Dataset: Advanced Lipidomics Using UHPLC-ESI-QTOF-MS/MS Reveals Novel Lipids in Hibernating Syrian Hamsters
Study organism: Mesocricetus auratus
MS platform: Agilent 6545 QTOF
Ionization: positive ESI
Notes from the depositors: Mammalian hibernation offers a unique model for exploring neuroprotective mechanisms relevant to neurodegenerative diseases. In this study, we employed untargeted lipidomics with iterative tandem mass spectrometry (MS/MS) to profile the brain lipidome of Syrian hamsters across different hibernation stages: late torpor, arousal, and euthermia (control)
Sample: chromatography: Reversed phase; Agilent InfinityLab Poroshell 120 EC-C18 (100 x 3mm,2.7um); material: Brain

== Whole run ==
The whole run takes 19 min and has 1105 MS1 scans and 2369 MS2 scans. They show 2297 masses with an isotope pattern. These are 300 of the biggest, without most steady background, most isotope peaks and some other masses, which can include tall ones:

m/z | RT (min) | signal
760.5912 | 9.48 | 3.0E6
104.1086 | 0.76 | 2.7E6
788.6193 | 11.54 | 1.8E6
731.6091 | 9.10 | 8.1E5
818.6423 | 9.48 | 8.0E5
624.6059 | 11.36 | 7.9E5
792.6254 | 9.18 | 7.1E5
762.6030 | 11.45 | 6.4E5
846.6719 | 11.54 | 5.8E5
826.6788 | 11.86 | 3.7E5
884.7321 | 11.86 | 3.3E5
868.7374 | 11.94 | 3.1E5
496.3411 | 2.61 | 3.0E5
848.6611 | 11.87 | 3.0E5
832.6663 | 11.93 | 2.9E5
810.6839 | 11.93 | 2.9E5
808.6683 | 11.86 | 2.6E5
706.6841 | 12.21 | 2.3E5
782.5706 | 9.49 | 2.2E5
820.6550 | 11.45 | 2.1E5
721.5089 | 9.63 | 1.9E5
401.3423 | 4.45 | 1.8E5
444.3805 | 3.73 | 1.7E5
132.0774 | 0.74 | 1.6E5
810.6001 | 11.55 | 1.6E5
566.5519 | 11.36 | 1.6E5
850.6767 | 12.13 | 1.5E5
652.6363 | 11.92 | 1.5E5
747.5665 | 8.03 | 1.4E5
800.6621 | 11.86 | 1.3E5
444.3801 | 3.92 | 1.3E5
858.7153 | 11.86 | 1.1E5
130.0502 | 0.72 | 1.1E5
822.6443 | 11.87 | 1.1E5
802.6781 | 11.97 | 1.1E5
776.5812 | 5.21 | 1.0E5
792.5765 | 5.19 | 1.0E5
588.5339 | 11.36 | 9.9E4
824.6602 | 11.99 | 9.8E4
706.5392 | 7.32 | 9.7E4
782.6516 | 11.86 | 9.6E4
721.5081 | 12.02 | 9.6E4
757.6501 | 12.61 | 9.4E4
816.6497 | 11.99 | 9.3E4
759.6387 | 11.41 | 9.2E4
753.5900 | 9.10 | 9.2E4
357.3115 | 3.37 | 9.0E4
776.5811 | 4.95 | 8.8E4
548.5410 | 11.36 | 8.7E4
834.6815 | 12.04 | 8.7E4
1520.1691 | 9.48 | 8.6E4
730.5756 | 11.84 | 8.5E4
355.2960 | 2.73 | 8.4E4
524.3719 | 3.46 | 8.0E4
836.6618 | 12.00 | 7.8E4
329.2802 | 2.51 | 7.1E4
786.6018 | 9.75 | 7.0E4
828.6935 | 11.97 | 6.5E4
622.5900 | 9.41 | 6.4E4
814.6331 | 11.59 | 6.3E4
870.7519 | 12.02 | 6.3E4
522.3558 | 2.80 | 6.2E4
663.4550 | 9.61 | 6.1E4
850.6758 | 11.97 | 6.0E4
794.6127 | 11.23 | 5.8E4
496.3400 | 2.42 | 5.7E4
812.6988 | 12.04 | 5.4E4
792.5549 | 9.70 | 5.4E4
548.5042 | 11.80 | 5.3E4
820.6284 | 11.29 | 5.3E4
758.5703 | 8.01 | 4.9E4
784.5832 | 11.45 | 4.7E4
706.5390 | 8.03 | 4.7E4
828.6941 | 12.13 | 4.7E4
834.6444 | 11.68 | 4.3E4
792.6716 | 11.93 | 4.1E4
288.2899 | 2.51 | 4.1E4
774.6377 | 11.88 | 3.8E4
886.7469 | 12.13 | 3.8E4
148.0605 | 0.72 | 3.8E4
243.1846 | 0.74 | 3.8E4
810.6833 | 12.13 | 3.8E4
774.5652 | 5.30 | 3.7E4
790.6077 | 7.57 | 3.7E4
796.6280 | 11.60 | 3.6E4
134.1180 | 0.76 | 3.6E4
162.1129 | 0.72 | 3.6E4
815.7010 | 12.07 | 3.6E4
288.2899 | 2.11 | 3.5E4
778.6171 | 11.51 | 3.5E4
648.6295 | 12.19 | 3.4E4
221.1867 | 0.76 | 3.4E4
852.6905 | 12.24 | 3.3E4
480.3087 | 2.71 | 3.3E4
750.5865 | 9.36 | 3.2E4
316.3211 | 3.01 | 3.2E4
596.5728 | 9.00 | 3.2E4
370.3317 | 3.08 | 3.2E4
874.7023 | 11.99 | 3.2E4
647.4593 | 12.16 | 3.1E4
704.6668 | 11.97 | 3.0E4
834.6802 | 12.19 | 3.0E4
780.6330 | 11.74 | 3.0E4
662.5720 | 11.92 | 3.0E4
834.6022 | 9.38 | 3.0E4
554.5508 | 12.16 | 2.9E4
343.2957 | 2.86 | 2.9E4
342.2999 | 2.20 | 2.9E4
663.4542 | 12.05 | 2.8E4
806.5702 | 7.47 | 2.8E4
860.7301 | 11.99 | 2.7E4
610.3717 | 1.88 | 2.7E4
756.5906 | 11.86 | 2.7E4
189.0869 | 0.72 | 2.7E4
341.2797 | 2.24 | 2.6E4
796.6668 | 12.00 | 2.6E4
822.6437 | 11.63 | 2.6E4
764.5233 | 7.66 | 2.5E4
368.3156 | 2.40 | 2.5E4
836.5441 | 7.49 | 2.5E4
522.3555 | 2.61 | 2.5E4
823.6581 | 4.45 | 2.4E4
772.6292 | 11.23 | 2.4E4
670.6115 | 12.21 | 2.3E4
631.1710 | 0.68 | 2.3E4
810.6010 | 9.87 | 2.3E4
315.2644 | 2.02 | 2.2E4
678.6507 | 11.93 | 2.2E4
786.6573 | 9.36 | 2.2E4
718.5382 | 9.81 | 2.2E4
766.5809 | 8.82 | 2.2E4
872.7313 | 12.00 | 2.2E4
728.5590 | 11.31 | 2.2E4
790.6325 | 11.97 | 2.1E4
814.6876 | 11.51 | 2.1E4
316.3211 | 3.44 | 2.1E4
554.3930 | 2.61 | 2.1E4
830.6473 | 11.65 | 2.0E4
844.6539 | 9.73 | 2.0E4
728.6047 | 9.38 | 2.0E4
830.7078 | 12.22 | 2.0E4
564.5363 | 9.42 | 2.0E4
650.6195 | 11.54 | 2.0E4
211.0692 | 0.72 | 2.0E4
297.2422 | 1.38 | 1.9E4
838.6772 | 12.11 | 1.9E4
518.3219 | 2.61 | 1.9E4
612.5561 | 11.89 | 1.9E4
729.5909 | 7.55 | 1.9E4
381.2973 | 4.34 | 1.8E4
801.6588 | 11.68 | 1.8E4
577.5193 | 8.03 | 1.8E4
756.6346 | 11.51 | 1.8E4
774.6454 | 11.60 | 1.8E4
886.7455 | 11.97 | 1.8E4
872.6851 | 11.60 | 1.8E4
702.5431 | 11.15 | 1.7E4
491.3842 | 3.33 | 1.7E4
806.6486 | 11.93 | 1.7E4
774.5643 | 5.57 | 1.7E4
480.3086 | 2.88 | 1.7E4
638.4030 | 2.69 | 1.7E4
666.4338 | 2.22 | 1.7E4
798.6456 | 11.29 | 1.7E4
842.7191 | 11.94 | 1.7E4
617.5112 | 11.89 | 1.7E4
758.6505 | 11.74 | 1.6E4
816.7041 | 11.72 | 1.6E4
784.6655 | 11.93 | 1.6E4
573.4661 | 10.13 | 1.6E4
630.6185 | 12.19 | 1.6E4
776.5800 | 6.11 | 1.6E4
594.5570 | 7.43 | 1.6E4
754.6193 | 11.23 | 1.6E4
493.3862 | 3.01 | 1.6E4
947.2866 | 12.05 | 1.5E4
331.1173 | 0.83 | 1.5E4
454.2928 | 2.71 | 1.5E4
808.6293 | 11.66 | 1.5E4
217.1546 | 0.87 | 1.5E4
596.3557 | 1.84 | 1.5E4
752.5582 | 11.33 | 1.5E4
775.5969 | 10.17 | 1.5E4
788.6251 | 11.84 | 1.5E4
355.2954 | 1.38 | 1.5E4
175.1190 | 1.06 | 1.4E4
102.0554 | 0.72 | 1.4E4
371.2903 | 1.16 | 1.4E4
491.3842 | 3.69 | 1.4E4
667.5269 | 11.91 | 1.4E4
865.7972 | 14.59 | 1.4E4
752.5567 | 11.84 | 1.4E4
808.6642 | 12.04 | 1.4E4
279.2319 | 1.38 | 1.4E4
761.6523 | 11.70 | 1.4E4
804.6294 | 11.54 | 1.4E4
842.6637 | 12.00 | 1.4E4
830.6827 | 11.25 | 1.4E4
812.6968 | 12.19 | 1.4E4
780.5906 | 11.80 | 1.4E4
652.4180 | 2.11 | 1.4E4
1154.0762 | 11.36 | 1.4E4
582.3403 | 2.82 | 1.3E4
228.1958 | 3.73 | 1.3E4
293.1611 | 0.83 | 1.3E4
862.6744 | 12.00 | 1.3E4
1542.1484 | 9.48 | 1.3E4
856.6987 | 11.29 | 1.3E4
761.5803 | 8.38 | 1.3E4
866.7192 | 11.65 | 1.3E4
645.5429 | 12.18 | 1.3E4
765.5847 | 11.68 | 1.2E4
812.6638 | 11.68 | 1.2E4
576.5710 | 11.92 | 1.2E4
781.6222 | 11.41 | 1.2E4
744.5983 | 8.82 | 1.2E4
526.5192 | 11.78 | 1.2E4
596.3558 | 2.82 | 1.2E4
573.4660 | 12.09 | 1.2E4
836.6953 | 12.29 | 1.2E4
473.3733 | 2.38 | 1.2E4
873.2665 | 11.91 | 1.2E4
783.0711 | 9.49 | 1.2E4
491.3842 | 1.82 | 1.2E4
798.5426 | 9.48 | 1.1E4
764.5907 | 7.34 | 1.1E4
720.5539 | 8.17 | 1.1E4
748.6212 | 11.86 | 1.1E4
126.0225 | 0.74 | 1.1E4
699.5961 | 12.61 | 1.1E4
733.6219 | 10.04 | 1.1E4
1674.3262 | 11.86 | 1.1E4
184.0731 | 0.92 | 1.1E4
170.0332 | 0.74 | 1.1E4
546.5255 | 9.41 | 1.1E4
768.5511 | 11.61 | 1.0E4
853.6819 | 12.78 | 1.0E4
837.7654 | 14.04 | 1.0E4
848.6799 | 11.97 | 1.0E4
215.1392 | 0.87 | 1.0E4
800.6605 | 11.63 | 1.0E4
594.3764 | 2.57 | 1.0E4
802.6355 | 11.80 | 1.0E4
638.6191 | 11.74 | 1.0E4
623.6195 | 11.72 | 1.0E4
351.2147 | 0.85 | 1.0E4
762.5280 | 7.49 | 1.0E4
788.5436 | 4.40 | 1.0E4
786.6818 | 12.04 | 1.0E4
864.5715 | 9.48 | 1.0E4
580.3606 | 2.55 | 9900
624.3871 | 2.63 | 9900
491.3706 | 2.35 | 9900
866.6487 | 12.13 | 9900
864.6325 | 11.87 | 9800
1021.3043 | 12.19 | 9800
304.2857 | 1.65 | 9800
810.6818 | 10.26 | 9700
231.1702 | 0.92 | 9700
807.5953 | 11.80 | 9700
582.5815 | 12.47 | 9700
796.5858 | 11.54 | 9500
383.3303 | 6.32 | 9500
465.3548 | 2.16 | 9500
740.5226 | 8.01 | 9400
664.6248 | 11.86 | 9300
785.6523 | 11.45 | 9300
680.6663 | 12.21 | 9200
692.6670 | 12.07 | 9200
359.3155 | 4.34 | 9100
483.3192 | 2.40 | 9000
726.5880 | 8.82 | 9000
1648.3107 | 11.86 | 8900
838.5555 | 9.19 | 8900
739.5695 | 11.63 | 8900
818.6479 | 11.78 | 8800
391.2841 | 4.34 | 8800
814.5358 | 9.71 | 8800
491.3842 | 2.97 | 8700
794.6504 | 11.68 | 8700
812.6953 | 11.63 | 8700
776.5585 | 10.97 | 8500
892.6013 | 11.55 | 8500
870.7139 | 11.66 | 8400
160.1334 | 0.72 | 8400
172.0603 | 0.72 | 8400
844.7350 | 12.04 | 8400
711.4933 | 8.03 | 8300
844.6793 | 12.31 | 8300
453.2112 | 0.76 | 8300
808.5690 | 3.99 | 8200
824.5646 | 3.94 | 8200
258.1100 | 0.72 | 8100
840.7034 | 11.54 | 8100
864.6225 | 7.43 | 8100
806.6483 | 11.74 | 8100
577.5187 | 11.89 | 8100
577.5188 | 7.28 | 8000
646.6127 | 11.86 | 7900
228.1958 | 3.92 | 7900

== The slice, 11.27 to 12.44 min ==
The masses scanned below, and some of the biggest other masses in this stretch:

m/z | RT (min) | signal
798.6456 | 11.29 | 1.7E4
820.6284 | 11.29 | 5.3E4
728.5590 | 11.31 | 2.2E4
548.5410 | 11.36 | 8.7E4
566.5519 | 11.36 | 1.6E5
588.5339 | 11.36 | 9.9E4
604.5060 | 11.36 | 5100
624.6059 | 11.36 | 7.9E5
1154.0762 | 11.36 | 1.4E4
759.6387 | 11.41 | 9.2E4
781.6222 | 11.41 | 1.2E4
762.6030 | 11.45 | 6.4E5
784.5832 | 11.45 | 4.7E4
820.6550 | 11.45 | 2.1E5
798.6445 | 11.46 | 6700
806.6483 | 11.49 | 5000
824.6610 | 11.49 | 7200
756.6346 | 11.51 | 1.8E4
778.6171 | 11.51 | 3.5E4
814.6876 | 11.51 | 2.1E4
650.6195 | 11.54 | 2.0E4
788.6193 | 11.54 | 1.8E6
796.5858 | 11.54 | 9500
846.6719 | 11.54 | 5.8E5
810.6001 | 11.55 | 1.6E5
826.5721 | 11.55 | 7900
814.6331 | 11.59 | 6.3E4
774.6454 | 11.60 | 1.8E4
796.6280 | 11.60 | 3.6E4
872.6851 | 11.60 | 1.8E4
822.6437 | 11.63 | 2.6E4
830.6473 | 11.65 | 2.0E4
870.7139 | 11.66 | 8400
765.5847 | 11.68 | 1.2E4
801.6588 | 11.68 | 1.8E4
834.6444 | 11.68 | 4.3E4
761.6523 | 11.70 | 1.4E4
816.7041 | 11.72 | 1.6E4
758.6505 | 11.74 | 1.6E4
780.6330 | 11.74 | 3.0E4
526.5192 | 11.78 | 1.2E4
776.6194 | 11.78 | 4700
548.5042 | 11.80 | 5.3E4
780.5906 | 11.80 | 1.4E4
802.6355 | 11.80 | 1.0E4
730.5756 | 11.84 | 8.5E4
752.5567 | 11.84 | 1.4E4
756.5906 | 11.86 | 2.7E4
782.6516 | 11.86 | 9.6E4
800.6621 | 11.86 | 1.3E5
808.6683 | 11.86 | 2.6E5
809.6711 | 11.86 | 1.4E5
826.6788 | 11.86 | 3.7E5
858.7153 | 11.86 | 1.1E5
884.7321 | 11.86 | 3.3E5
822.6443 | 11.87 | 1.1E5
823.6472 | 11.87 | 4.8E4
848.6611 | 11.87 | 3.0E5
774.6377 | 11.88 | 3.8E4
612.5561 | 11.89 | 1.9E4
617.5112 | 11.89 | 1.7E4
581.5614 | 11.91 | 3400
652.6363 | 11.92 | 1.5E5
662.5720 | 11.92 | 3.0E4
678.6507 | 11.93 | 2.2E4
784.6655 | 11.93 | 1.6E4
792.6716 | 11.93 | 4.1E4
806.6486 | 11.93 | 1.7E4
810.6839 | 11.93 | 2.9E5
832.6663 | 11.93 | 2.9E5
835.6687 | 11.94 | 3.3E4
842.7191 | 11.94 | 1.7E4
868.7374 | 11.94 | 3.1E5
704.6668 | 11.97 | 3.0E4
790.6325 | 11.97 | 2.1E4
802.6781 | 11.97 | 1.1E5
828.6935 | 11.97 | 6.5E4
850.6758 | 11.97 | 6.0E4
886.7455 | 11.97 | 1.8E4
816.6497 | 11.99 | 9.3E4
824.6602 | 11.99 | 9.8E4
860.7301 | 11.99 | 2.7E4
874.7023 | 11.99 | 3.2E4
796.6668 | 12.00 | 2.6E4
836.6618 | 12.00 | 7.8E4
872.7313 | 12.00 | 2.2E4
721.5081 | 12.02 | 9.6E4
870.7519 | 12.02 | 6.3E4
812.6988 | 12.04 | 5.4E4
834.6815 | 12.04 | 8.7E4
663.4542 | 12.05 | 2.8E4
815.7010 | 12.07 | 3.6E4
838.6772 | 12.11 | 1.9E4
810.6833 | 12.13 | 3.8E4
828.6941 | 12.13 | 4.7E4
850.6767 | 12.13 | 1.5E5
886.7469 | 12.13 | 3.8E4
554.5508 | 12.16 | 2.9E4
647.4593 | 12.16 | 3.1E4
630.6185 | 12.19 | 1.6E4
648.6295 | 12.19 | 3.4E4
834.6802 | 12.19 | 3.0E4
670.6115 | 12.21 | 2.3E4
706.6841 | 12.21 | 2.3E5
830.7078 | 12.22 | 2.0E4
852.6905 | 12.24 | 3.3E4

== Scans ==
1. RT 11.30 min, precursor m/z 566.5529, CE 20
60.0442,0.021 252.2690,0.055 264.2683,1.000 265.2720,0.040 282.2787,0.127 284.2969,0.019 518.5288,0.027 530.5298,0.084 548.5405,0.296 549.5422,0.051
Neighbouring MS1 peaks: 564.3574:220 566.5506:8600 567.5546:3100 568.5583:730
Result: [M+H]+ of Cer 18:1;O2/18:0, C36H71NO3 (rule-based lipid annotation).
Annotated peaks:
  252.2690 = C17H34N+
  264.2683 = C18H34N+
  282.2787 = C18H36NO+
  530.5298 = C36H68NO+
  548.5405 = C36H70NO2+

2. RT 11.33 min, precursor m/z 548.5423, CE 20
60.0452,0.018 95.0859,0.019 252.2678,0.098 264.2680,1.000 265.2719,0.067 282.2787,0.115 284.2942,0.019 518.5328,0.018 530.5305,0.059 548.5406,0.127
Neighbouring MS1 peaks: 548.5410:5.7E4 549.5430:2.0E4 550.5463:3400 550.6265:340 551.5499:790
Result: Comes out with scan 1, and the two masses fit one molecule, C36H71NO3, as [M+H]+ there and [M+H-H2O]+ here. So this ion is probably C36H70NO2+.
Annotated peaks:
  252.2678 = C17H34N+
  264.2680 = C18H34N+
  282.2787 = C18H36NO+
  530.5305 = C36H68NO+
  548.5406 = precursor

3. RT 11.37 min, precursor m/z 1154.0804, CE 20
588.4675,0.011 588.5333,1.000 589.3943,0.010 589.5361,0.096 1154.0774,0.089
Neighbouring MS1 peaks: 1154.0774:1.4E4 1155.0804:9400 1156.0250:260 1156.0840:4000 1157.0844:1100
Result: Comes out with scan 1, and together they fit one molecule, C36H71NO3, as [M+H]+ there and [2M+Na]+ here. So this ion is probably C72H142N2NaO6+.

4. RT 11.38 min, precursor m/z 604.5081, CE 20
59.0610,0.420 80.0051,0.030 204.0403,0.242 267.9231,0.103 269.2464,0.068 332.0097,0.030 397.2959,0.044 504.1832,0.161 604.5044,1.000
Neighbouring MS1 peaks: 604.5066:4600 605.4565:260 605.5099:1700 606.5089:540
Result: Appears at about the same time as scan 1, and the two masses fit one molecule, C36H71NO3, as [M+H]+ there and [M+K]+ here. That would make the ion C36H71KNO3+.

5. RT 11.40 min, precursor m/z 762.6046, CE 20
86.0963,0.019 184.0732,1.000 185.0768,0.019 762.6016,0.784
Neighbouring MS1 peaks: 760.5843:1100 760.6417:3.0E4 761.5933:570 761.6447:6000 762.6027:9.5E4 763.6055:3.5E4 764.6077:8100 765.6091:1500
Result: Likely formula C42H84NO8P ([M+H]+, ion C42H85NO8P+). (p = 1.00).
Annotated peaks:
  184.0732 = C5H15NO4P+
  762.6016 = precursor

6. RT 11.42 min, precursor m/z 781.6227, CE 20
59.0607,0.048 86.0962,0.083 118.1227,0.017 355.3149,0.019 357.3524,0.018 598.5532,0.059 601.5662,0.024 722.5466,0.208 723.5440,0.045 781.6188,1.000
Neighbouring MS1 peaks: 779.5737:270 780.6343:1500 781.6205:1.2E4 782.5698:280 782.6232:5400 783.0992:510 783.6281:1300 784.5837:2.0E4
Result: Probably SM 38:1;O2, C43H87N2O6P, as [M+Na]+. (p = 0.89).
Annotated peaks:
  59.0607 = C2H7N2+
  86.0962 = C5H12N+
  118.1227 = C6H16NO+
  357.3524 = C26H45+
  722.5466 = C40H78NNaO6P+
  781.6188 = precursor

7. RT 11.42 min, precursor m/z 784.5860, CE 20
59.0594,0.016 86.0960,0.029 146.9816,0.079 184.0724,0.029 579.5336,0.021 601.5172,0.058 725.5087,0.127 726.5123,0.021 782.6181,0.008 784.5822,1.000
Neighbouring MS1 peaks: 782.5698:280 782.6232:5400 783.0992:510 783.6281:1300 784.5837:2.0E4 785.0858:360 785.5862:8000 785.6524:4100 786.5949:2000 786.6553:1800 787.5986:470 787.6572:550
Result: Comes out with scan 5, and the two masses fit one molecule, C42H84NO8P, as [M+H]+ there and [M+Na]+ here. That would make the ion C42H84NNaO8P+.
Annotated peaks:
  86.0960 = C5H12N+
  146.9816 = C2H5NaO4P+
  725.5087 = C39H75NaO8P+
  784.5822 = precursor

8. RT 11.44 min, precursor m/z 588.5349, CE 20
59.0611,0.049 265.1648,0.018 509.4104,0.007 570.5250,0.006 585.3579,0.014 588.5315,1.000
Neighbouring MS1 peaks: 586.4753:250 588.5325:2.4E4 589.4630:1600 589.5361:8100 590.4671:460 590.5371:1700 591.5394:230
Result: Elutes with scan 1, and together they fit one molecule, C36H71NO3, as [M+H]+ there and [M+Na]+ here. That would make the ion C36H71NNaO3+.

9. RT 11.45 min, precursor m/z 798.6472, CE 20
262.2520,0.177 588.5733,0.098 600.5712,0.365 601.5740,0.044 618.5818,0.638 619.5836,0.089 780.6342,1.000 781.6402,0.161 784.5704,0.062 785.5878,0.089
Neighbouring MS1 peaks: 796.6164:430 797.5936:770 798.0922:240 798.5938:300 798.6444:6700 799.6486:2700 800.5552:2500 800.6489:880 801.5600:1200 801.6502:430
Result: Likely formula C46H87NO9 ([M+H]+, ion C46H88NO9+). (p = 0.95).
Annotated peaks:
  262.2520 = C18H32N+
  600.5712 = C40H74NO2+
  618.5818 = C40H76NO3+
  780.6342 = C46H86NO8+

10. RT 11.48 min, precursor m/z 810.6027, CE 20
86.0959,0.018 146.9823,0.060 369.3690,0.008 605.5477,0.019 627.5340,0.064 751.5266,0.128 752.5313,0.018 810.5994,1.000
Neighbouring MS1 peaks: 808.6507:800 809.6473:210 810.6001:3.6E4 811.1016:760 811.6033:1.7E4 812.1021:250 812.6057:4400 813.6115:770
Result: Probably PC 36:1, C44H86NO8P, as [M+Na]+. This ion alone may not settle the call. (p = 0.75).
Annotated peaks:
  86.0959 = C5H12N+
  146.9823 = C2H5NaO4P+
  751.5266 = C41H77NaO8P+
  810.5994 = precursor

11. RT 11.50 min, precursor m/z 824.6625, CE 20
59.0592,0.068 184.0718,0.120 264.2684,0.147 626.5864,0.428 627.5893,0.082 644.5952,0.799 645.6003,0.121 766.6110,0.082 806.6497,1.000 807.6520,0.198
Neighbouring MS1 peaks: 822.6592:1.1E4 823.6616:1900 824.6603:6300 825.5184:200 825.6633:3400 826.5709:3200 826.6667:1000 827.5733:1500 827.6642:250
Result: Likely formula C48H89NO9 ([M+H]+, ion C48H90NO9+). (p = 0.93).
Annotated peaks:
  264.2684 = C18H34N+
  626.5864 = C42H76NO2+
  644.5952 = C42H78NO3+
  806.6497 = C48H88NO8+

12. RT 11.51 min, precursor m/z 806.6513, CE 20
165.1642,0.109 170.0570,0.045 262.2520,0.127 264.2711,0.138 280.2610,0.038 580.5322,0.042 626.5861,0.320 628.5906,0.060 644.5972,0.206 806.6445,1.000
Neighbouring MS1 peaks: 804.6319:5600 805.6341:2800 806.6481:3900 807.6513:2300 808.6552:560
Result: Appears at about the same time as scan 11, and the two masses fit one molecule, C48H89NO9, as [M+H]+ there and [M+H-H2O]+ here. Going by this scan only: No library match. Formula: undetermined. Losses from the precursor: C6H10O5 to 644.5972, C6H12O6 to 626.5861. By mass alone: 165.1642 C12H21+.

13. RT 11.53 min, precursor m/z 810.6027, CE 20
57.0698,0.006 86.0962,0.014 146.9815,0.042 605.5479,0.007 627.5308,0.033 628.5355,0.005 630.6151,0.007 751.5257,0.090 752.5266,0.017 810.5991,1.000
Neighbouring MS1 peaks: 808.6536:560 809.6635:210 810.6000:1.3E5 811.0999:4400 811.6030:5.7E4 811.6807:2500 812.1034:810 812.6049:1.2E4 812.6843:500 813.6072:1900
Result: Best ion formula, uncertain: C44H86NNaO8P+. This ion alone may not settle the call. (p = 0.79).
Annotated peaks:
  57.0698 = C4H9+
  86.0962 = C5H12N+
  146.9815 = C2H5NaO4P+
  627.5308 = C39H72NaO4+
  630.6151 = C40H81NNaO2+
  751.5257 = C41H77NaO8P+
  810.5991 = precursor

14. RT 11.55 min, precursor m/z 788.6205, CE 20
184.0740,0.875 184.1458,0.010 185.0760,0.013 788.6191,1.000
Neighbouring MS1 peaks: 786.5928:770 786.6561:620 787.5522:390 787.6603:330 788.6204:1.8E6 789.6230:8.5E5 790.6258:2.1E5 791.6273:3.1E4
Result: Elutes with scan 10, and together they fit one molecule, C44H86NO8P, as [M+Na]+ there and [M+H]+ here. The ion is then C44H87NO8P+.
Annotated peaks:
  184.0740 = C5H15NO4P+
  788.6191 = precursor

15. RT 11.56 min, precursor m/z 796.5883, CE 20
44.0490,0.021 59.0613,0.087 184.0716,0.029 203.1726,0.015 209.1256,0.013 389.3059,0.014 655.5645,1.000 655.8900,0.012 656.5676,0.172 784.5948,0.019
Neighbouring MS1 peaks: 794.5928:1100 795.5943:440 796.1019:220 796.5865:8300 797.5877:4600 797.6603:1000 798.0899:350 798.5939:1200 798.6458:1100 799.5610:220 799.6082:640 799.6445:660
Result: Level 3: PE 40:4 | C45H82NO8P | [M+H]+. Sum composition; the individual chains are not resolved.
Annotated peaks:
  655.5645 = C43H75O4+

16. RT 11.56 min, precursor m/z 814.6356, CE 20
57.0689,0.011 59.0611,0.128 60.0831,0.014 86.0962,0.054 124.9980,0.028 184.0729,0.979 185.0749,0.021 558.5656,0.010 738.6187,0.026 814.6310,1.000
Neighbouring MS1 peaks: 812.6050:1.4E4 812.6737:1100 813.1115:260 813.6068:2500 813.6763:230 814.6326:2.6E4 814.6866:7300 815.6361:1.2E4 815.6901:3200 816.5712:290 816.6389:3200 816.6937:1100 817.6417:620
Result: PC 38:2, C46H88NO8P, [M+H]+; phosphatidylcholine by its class-specific fragments.
Annotated peaks:
  86.0962 = C5H12N+
  184.0729 = C5H15NO4P+
  814.6310 = precursor

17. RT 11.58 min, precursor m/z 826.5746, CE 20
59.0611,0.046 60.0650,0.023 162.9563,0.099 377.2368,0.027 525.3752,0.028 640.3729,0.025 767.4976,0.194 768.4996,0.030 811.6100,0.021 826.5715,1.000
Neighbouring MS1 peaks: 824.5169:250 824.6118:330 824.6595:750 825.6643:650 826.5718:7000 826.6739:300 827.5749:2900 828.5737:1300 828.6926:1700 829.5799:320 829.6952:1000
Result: Appears at about the same time as scan 10, and the two masses fit one molecule, C44H86NO8P, as [M+Na]+ there and [M+K]+ here. Probably PC 36:1, C44H86NO8P, as [M+K]+. This ion alone may not settle the call. (p = 0.75).
Annotated peaks:
  162.9563 = C2H5KO4P+
  640.3729 = C32H60KNO7P+
  767.4976 = C41H77KO8P+
  826.5715 = precursor

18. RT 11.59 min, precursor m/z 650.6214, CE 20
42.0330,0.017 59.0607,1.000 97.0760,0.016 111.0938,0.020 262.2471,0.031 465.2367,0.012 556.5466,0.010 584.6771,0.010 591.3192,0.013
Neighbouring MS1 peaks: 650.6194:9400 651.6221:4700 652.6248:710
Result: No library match. Candidate ion formulas, none certain: C40H80N3O3+, score 0.71. If right, neutral C40H79N3O3, [M+H]+. By mass alone: 59.0607 C2H7N2+.

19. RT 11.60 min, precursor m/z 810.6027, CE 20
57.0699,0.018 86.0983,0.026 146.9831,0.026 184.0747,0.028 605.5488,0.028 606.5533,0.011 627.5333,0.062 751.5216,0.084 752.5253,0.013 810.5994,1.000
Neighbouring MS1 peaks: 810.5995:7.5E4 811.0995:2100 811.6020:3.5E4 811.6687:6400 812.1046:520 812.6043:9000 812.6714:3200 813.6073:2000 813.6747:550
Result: Best ion formula, uncertain: C44H86NNaO8P+. This ion alone may not settle the call. (p = 0.78).
Annotated peaks:
  57.0699 = C4H9+
  146.9831 = C4H4O4P+
  184.0747 = C12H10NO+
  751.5216 = C41H77NaO8P+
  810.5994 = precursor

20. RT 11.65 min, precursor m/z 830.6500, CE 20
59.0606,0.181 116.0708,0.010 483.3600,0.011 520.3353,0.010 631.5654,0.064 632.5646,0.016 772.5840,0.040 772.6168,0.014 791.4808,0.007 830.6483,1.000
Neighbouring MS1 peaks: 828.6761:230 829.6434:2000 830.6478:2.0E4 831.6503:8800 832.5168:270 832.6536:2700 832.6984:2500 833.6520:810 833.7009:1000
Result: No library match. Formula: undetermined. By mass alone: 116.0708 C5H10NO2+, 59.0606 C2H7N2+.

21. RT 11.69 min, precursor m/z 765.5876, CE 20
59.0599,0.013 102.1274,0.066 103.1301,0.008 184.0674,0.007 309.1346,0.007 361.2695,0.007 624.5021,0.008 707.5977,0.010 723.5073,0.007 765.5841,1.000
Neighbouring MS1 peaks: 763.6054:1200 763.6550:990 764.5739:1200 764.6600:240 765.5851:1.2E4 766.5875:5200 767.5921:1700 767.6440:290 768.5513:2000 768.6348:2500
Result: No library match. Formula: undetermined. By mass alone: 102.1274 C6H16N+, 59.0599 C2H7N2+.

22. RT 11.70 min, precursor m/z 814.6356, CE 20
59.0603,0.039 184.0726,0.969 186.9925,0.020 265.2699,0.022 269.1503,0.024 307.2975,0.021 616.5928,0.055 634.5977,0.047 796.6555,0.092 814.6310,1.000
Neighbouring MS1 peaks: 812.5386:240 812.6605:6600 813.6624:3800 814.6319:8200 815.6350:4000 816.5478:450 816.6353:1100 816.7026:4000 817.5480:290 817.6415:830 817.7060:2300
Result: Lipid: PC 38:2 (C46H88NO8P, [M+H]+).
Annotated peaks:
  184.0726 = C5H15NO4P+
  814.6310 = precursor

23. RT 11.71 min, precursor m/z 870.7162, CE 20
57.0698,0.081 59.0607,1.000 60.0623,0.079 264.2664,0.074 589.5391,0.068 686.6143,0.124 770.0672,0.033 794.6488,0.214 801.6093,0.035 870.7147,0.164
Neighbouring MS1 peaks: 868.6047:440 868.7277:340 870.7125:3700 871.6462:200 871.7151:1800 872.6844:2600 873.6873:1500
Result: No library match. Formula: undetermined. By mass alone: 59.0607 C2H7N2+, 57.0698 C4H9+.

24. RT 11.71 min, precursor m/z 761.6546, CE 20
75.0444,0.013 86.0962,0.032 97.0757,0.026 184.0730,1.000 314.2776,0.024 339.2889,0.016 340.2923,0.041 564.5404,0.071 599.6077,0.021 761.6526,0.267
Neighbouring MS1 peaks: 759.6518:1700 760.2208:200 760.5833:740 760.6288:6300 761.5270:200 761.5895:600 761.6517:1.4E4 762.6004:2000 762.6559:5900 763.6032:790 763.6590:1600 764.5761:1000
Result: Lipid: SM 38:0;O2 (C43H89N2O6P, [M+H]+). Only the total of carbons and double bonds is known.
Annotated peaks:
  184.0730 = C5H15NO4P+
  761.6526 = precursor

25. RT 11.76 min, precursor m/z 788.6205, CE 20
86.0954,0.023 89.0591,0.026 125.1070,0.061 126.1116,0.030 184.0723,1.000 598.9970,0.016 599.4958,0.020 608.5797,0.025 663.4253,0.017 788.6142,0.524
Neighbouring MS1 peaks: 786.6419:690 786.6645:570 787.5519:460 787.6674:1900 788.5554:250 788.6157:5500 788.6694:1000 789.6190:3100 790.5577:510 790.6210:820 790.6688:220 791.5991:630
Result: This mass peaks at the same time as that of scan 10, and the two masses fit one molecule, C44H86NO8P, as [M+Na]+ there and [M+H]+ here. Fragments are those of a phosphatidylcholine. Mass fits PC 36:1, C44H86NO8P, as [M+H]+. Only the total of carbons and double bonds is known.
Annotated peaks:
  184.0723 = C5H15NO4P+
  788.6142 = precursor

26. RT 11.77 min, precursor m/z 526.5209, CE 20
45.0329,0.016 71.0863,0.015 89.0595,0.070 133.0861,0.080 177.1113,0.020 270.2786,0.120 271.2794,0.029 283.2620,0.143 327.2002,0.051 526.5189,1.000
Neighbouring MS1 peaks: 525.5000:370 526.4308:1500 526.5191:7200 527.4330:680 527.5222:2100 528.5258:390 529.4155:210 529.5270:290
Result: Ion formula C33H68NO3+; adduct and structure open. (p = 0.93).
Annotated peaks:
  45.0329 = C2H5O+
  71.0863 = C5H11+
  270.2786 = C17H36NO+
  283.2620 = C18H35O2+
  526.5189 = precursor

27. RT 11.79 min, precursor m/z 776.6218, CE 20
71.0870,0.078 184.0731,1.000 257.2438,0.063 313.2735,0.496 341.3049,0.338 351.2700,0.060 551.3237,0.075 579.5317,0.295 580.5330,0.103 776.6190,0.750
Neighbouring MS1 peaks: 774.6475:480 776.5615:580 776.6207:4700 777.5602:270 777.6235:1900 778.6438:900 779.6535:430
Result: Lipid: PC 35:0 (C43H86NO8P, [M+H]+). Only the total of carbons and double bonds is known.
Annotated peaks:
  184.0731 = C5H15NO4P+
  313.2735 = C19H37O3+
  341.3049 = C21H41O3+
  776.6190 = precursor

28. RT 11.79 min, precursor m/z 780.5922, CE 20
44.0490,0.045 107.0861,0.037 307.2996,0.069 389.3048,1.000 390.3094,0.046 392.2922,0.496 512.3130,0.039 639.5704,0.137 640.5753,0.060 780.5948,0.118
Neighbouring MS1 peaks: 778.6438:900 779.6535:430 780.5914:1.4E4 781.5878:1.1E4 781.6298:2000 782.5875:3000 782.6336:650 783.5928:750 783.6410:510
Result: A weak lead: PE O-40:5, C45H82NO7P, [M+H]+. (p = 0.51).
Annotated peaks:
  44.0490 = C2H6N+
  307.2996 = C21H39O+
  389.3048 = C25H41O3+
  392.2922 = C20H43NO4P+
  639.5704 = C43H75O3+
  780.5948 = precursor

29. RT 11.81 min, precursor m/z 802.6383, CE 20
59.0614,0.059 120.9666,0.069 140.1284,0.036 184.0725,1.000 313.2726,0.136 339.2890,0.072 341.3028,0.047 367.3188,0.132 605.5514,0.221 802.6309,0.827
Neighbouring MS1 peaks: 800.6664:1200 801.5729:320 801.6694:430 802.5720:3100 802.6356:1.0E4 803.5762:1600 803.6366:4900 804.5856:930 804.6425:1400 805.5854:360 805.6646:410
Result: phosphatidylcholine; PC 37:1; C45H88NO8P; [M+H]+. Only the total of carbons and double bonds is known.
Annotated peaks:
  184.0725 = C5H15NO4P+
  313.2726 = C19H37O3+
  339.2890 = C21H39O3+
  605.5514 = C39H73O4+
  802.6309 = precursor

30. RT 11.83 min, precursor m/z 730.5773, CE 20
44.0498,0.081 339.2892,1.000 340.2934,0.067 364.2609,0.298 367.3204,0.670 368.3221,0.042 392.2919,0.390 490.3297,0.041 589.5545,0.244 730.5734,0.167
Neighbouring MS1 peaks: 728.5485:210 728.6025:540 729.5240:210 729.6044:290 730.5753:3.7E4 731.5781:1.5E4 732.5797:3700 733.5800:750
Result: Ion formula C41H81NO7P+; adduct and structure open. (p = 0.99). Likely class: Glycerophospholipids.
Annotated peaks:
  44.0498 = C2H6N+
  339.2892 = C21H39O3+
  364.2609 = C18H39NO4P+
  367.3204 = C23H43O3+
  392.2919 = C20H43NO4P+
  490.3297 = C25H49NO6P+
  589.5545 = C39H73O3+
  730.5734 = precursor

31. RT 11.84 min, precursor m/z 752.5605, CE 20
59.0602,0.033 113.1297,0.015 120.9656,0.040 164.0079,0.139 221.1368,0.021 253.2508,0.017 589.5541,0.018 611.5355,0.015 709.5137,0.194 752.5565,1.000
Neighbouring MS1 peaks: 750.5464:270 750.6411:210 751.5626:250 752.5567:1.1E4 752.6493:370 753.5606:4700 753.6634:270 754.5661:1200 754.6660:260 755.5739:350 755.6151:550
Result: Likely formula C41H80NO7P ([M+Na]+, ion C41H80NNaO7P+). (p = 0.86).
Annotated peaks:
  164.0079 = C2H8NNaO4P+
  611.5355 = C39H72NaO3+
  709.5137 = C39H75NaO7P+
  752.5565 = precursor

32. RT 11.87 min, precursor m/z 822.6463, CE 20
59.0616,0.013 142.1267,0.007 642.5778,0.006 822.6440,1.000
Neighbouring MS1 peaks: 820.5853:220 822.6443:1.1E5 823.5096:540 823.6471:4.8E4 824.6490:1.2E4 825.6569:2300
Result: Ion formula C46H89NNaO9+; adduct and structure open. This ion alone may not settle the call.

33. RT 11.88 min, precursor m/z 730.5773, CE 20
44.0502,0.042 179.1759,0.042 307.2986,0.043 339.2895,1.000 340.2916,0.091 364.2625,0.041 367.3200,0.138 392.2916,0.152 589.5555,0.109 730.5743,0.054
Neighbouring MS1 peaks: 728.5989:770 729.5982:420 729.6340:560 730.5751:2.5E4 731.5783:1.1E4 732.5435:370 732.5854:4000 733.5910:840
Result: Elutes with scan 31, and the two masses fit one molecule, C41H80NO7P, as [M+Na]+ there and [M+H]+ here. The ion is then C41H81NO7P+.
Annotated peaks:
  44.0502 = C2H6N+
  307.2986 = C21H39O+
  339.2895 = C21H39O3+
  364.2625 = C25H34NO+
  367.3200 = C23H43O3+
  392.2916 = C20H43NO4P+
  589.5555 = C39H73O3+
  730.5743 = precursor

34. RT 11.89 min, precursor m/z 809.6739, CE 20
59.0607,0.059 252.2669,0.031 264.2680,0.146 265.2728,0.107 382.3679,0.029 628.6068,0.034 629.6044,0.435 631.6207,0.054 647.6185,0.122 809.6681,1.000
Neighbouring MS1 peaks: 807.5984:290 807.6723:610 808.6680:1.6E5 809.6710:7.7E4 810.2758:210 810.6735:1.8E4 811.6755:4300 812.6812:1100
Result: Ion formula C48H90NO8+; adduct and structure open. The selected precursor is its M+1 isotope peak.

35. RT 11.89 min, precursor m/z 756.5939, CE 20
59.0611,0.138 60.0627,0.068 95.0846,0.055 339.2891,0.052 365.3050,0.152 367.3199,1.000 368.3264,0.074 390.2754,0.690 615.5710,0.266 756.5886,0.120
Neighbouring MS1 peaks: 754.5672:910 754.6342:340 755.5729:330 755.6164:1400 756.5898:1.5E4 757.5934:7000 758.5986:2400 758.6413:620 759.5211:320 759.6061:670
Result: Likely formula C43H82NO7P ([M+H]+, ion C43H83NO7P+). (p = 0.92).
Annotated peaks:
  95.0846 = C7H11+
  339.2891 = C21H39O3+
  365.3050 = C23H41O3+
  367.3199 = C23H43O3+
  390.2754 = C20H41NO4P+
  615.5710 = C41H75O3+
  756.5886 = precursor

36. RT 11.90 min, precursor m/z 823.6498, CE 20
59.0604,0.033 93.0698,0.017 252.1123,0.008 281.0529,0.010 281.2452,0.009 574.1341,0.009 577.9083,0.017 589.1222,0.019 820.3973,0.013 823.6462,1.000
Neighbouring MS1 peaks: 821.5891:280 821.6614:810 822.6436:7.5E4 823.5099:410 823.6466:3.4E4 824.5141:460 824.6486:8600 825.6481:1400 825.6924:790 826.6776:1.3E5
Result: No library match. Formula: undetermined. By mass alone: 93.0698 C7H9+, 59.0604 C2H7N2+.

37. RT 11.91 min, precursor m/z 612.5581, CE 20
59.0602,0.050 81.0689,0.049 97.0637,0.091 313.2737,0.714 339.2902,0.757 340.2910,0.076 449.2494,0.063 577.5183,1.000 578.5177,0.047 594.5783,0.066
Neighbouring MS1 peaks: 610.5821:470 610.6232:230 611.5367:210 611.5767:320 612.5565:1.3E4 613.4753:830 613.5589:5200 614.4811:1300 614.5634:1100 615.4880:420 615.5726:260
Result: Lipid: DG 16:0_18:1 (C37H70O5, [M+NH4]+).
Annotated peaks:
  81.0689 = C6H9+
  313.2737 = C19H37O3+
  339.2902 = C21H39O3+
  577.5183 = C37H69O4+

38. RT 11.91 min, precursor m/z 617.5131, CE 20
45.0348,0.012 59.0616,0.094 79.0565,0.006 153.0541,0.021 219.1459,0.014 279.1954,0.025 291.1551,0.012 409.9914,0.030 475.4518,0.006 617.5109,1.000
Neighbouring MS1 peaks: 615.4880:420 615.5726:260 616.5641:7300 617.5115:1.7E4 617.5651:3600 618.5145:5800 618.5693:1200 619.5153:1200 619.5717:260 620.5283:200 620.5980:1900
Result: Elutes with scan 37, and together they fit one molecule, C37H70O5, as [M+NH4]+ there and [M+Na]+ here. That would make the ion C37H70NaO5+.

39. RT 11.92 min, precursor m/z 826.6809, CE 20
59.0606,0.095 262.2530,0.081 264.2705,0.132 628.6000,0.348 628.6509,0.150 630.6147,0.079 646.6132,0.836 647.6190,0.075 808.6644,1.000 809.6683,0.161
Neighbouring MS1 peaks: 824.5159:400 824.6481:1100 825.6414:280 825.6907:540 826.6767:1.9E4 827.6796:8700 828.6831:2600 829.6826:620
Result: Likely formula C48H91NO9 ([M+H]+, ion C48H92NO9+). (p = 0.94).
Annotated peaks:
  262.2530 = C18H32N+
  646.6132 = C42H80NO3+
  808.6644 = C48H90NO8+

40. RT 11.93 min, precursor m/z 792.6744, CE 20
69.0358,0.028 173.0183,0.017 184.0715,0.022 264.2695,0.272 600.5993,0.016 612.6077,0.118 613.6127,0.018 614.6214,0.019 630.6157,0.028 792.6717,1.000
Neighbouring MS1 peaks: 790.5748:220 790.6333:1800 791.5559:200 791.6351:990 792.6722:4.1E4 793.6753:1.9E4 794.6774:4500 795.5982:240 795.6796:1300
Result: Ion formula C48H90NO7+; adduct and structure open. This ion alone may not settle the call.

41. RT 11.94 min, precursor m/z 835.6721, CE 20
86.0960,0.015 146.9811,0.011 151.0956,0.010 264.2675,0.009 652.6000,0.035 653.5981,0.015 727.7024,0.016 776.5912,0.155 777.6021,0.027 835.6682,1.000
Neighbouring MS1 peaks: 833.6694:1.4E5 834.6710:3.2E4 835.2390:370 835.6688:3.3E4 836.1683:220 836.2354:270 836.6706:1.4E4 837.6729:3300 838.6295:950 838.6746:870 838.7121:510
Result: [M+Na]+ of SM 42:2;O2, C47H93N2O6P. (p = 0.96).
Annotated peaks:
  86.0960 = C5H12N+
  146.9811 = C2H5NaO4P+
  264.2675 = C18H34N+
  727.7024 = C46H92N2NaO2+
  776.5912 = C44H84NNaO6P+
  835.6682 = precursor

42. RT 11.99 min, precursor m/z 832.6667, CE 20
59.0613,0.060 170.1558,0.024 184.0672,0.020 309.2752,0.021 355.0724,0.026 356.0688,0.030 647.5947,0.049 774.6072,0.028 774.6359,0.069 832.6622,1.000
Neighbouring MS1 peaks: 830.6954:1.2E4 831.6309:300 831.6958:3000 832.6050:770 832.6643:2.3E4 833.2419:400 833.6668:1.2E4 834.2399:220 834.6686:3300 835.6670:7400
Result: Ion formula C48H91NNaO8+; adduct and structure open. This ion alone may not settle the call.

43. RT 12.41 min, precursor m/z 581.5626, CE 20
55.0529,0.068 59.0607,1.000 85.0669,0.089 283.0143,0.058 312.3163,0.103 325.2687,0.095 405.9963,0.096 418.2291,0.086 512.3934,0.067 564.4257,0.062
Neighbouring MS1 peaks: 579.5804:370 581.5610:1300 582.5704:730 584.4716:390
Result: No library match. Candidate ion formulas, none certain: C36H73N2O3+, score 0.18. By mass alone: 59.0607 C2H7N2+.

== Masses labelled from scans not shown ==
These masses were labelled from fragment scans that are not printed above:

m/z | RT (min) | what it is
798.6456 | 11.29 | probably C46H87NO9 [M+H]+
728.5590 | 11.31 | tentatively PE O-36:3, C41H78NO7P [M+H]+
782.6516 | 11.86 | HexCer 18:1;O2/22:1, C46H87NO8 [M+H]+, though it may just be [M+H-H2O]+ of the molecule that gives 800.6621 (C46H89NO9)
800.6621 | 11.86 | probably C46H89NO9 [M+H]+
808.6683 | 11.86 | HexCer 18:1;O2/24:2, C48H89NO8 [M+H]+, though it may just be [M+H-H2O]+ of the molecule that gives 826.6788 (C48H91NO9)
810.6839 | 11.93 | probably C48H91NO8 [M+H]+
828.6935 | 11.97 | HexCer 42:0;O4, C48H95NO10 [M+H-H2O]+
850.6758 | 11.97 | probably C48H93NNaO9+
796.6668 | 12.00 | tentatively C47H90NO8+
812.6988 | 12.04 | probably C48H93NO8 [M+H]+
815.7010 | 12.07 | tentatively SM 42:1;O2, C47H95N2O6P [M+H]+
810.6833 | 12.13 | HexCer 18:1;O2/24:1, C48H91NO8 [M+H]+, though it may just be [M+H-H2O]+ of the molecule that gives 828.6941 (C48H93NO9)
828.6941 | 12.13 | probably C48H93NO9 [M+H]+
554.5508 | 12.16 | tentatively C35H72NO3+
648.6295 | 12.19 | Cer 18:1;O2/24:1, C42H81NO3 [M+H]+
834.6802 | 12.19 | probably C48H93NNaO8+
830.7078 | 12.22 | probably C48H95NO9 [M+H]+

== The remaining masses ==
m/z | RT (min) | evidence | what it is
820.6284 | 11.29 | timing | probably [M+Na]+ of the molecule that gives 798.6456 (C46H87NO9)
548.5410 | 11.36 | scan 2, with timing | probably [M+H-H2O]+ of the molecule that gives 566.5519 (Cer 18:1;O2/18:0)
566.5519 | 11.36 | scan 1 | Cer 18:1;O2/18:0, C36H71NO3 [M+H]+
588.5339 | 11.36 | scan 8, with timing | probably [M+Na]+ of the molecule that gives 566.5519 (Cer 18:1;O2/18:0)
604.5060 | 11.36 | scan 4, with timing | probably [M+K]+ of the molecule that gives 566.5519 (Cer 18:1;O2/18:0)
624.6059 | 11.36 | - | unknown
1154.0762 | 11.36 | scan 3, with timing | probably [2M+Na]+ of the molecule that gives 566.5519 (Cer 18:1;O2/18:0)
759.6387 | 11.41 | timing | probably [M+H]+ of the molecule that gives 781.6222 (likely SM 38:1;O2)
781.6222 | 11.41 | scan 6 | likely SM 38:1;O2, C43H87N2O6P [M+Na]+
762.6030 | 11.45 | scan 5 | probably C42H84NO8P [M+H]+
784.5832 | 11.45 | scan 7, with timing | probably [M+Na]+ of the molecule that gives 762.6030 (C42H84NO8P)
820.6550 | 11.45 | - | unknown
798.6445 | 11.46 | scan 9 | probably C46H87NO9 [M+H]+
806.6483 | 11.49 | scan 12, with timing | probably [M+H-H2O]+ of the molecule that gives 824.6610 (C48H89NO9)
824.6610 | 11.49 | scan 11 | probably C48H89NO9 [M+H]+
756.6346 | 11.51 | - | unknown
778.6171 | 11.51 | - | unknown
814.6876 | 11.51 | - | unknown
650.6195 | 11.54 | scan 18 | unknown
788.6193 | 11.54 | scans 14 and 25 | PC 36:1, C44H86NO8P [M+H]+
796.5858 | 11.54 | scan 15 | PE 40:4, C45H82NO8P [M+H]+
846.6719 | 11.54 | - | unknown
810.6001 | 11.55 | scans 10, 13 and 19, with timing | probably [M+Na]+ of the molecule that gives 788.6193 (PC 36:1)
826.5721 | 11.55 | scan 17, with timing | probably [M+K]+ of the molecule that gives 788.6193 (PC 36:1)
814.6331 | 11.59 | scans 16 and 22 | PC 38:2, C46H88NO8P [M+H]+
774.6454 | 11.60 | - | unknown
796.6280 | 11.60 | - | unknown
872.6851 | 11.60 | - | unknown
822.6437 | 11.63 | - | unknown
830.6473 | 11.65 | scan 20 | unknown
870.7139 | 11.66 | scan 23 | unknown
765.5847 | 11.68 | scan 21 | unknown
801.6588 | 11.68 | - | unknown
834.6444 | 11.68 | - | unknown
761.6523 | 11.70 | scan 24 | SM 38:0;O2, C43H89N2O6P [M+H]+
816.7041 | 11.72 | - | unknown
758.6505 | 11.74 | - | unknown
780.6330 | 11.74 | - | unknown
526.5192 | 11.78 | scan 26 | C33H68NO3+
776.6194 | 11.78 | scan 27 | PC 35:0, C43H86NO8P [M+H]+
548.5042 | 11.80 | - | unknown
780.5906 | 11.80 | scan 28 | tentatively PE O-40:5, C45H82NO7P [M+H]+
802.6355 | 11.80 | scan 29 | PC 37:1, C45H88NO8P [M+H]+
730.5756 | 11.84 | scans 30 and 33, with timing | probably [M+H]+ of the molecule that gives 752.5567 (C41H80NO7P)
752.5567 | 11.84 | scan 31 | probably C41H80NO7P [M+Na]+
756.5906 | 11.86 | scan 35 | probably C43H82NO7P [M+H]+
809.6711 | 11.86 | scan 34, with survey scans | probably an isotope peak of 808.6683
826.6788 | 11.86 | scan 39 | probably C48H91NO9 [M+H]+
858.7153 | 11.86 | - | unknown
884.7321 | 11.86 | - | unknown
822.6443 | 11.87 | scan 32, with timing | probably [M+Na]+ of the molecule that gives 800.6621 (C46H89NO9)
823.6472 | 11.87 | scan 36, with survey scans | probably an isotope peak of 822.6443
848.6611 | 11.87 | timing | probably [M+Na]+ of the molecule that gives 826.6788 (C48H91NO9)
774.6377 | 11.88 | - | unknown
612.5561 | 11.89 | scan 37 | DG 16:0_18:1, C37H70O5 [M+NH4]+
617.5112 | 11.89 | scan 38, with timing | probably [M+Na]+ of the molecule that gives 612.5561 (DG 16:0_18:1)
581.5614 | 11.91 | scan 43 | unknown
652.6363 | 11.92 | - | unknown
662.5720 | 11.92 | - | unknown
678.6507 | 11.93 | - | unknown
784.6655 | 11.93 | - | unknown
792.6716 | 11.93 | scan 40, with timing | probably [M+H-H2O]+ of the molecule that gives 810.6839 (C48H91NO8)
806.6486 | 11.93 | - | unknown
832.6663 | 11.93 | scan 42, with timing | probably [M+Na]+ of the molecule that gives 810.6839 (C48H91NO8)
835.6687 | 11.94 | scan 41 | SM 42:2;O2, C47H93N2O6P [M+Na]+
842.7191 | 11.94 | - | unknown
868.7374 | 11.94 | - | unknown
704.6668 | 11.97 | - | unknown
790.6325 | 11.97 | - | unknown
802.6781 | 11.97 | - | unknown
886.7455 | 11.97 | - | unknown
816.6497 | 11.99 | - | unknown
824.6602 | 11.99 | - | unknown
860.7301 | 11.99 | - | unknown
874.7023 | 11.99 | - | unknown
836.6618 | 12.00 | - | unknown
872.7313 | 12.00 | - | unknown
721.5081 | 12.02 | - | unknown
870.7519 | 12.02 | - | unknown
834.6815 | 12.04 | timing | probably [M+Na]+ of the molecule that gives 812.6988 (C48H93NO8)
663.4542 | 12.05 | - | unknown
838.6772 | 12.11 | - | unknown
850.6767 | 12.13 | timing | probably [M+Na]+ of the molecule that gives 828.6941 (C48H93NO9)
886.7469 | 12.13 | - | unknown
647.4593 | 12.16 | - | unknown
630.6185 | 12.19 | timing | probably [M+H-H2O]+ of the molecule that gives 648.6295 (Cer 18:1;O2/24:1)
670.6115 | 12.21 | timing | probably [M+Na]+ of the molecule that gives 648.6295 (Cer 18:1;O2/24:1)
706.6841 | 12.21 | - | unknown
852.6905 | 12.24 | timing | probably [M+Na]+ of the molecule that gives 830.7078 (C48H95NO9)

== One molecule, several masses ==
- At 11.29 min, 2 masses probably come from one molecule, C46H87NO9: 798.6456 [M+H]+ and 820.6284 [M+Na]+.
- At 11.36 min, 5 masses probably come from one molecule, Cer 18:1;O2/18:0 (C36H71NO3): 566.5519 [M+H]+, 588.5339 [M+Na]+, 604.5060 [M+K]+, 548.5410 [M+H-H2O]+ and 1154.0762 [2M+Na]+.
- At 11.41 min, 2 masses probably come from one molecule, likely SM 38:1;O2 (C43H87N2O6P): 781.6222 [M+Na]+ and 759.6387 [M+H]+.
- At 11.45 min, 2 masses probably come from one molecule, C42H84NO8P: 762.6030 [M+H]+ and 784.5832 [M+Na]+.
- At 11.49 min, 2 masses probably come from one molecule, C48H89NO9: 824.6610 [M+H]+ and 806.6483 [M+H-H2O]+.
- At 11.54 min, 3 masses probably come from one molecule, PC 36:1 (C44H86NO8P): 788.6193 [M+H]+, 810.6001 [M+Na]+ and 826.5721 [M+K]+.
- At 11.84 min, 2 masses probably come from one molecule, C41H80NO7P: 752.5567 [M+Na]+ and 730.5756 [M+H]+.
- At 11.86 min, 2 masses probably come from one molecule, C48H91NO9: 826.6788 [M+H]+ and 848.6611 [M+Na]+.
- At 11.86 min, 2 masses probably come from one molecule, C46H89NO9: 800.6621 [M+H]+ and 822.6443 [M+Na]+.
- At 11.89 min, 2 masses probably come from one molecule, DG 16:0_18:1 (C37H70O5): 612.5561 [M+NH4]+ and 617.5112 [M+Na]+.
- At 11.93 min, 3 masses probably come from one molecule, C48H91NO8: 810.6839 [M+H]+, 832.6663 [M+Na]+ and 792.6716 [M+H-H2O]+.
- At 12.04 min, 2 masses probably come from one molecule, C48H93NO8: 812.6988 [M+H]+ and 834.6815 [M+Na]+.
- At 12.13 min, 2 masses probably come from one molecule, C48H93NO9: 828.6941 [M+H]+ and 850.6767 [M+Na]+.
- At 12.19 min, 3 masses probably come from one molecule, Cer 18:1;O2/24:1 (C42H81NO3): 648.6295 [M+H]+, 670.6115 [M+Na]+ and 630.6185 [M+H-H2O]+.
- At 12.22 min, 2 masses probably come from one molecule, C48H95NO9: 830.7078 [M+H]+ and 852.6905 [M+Na]+.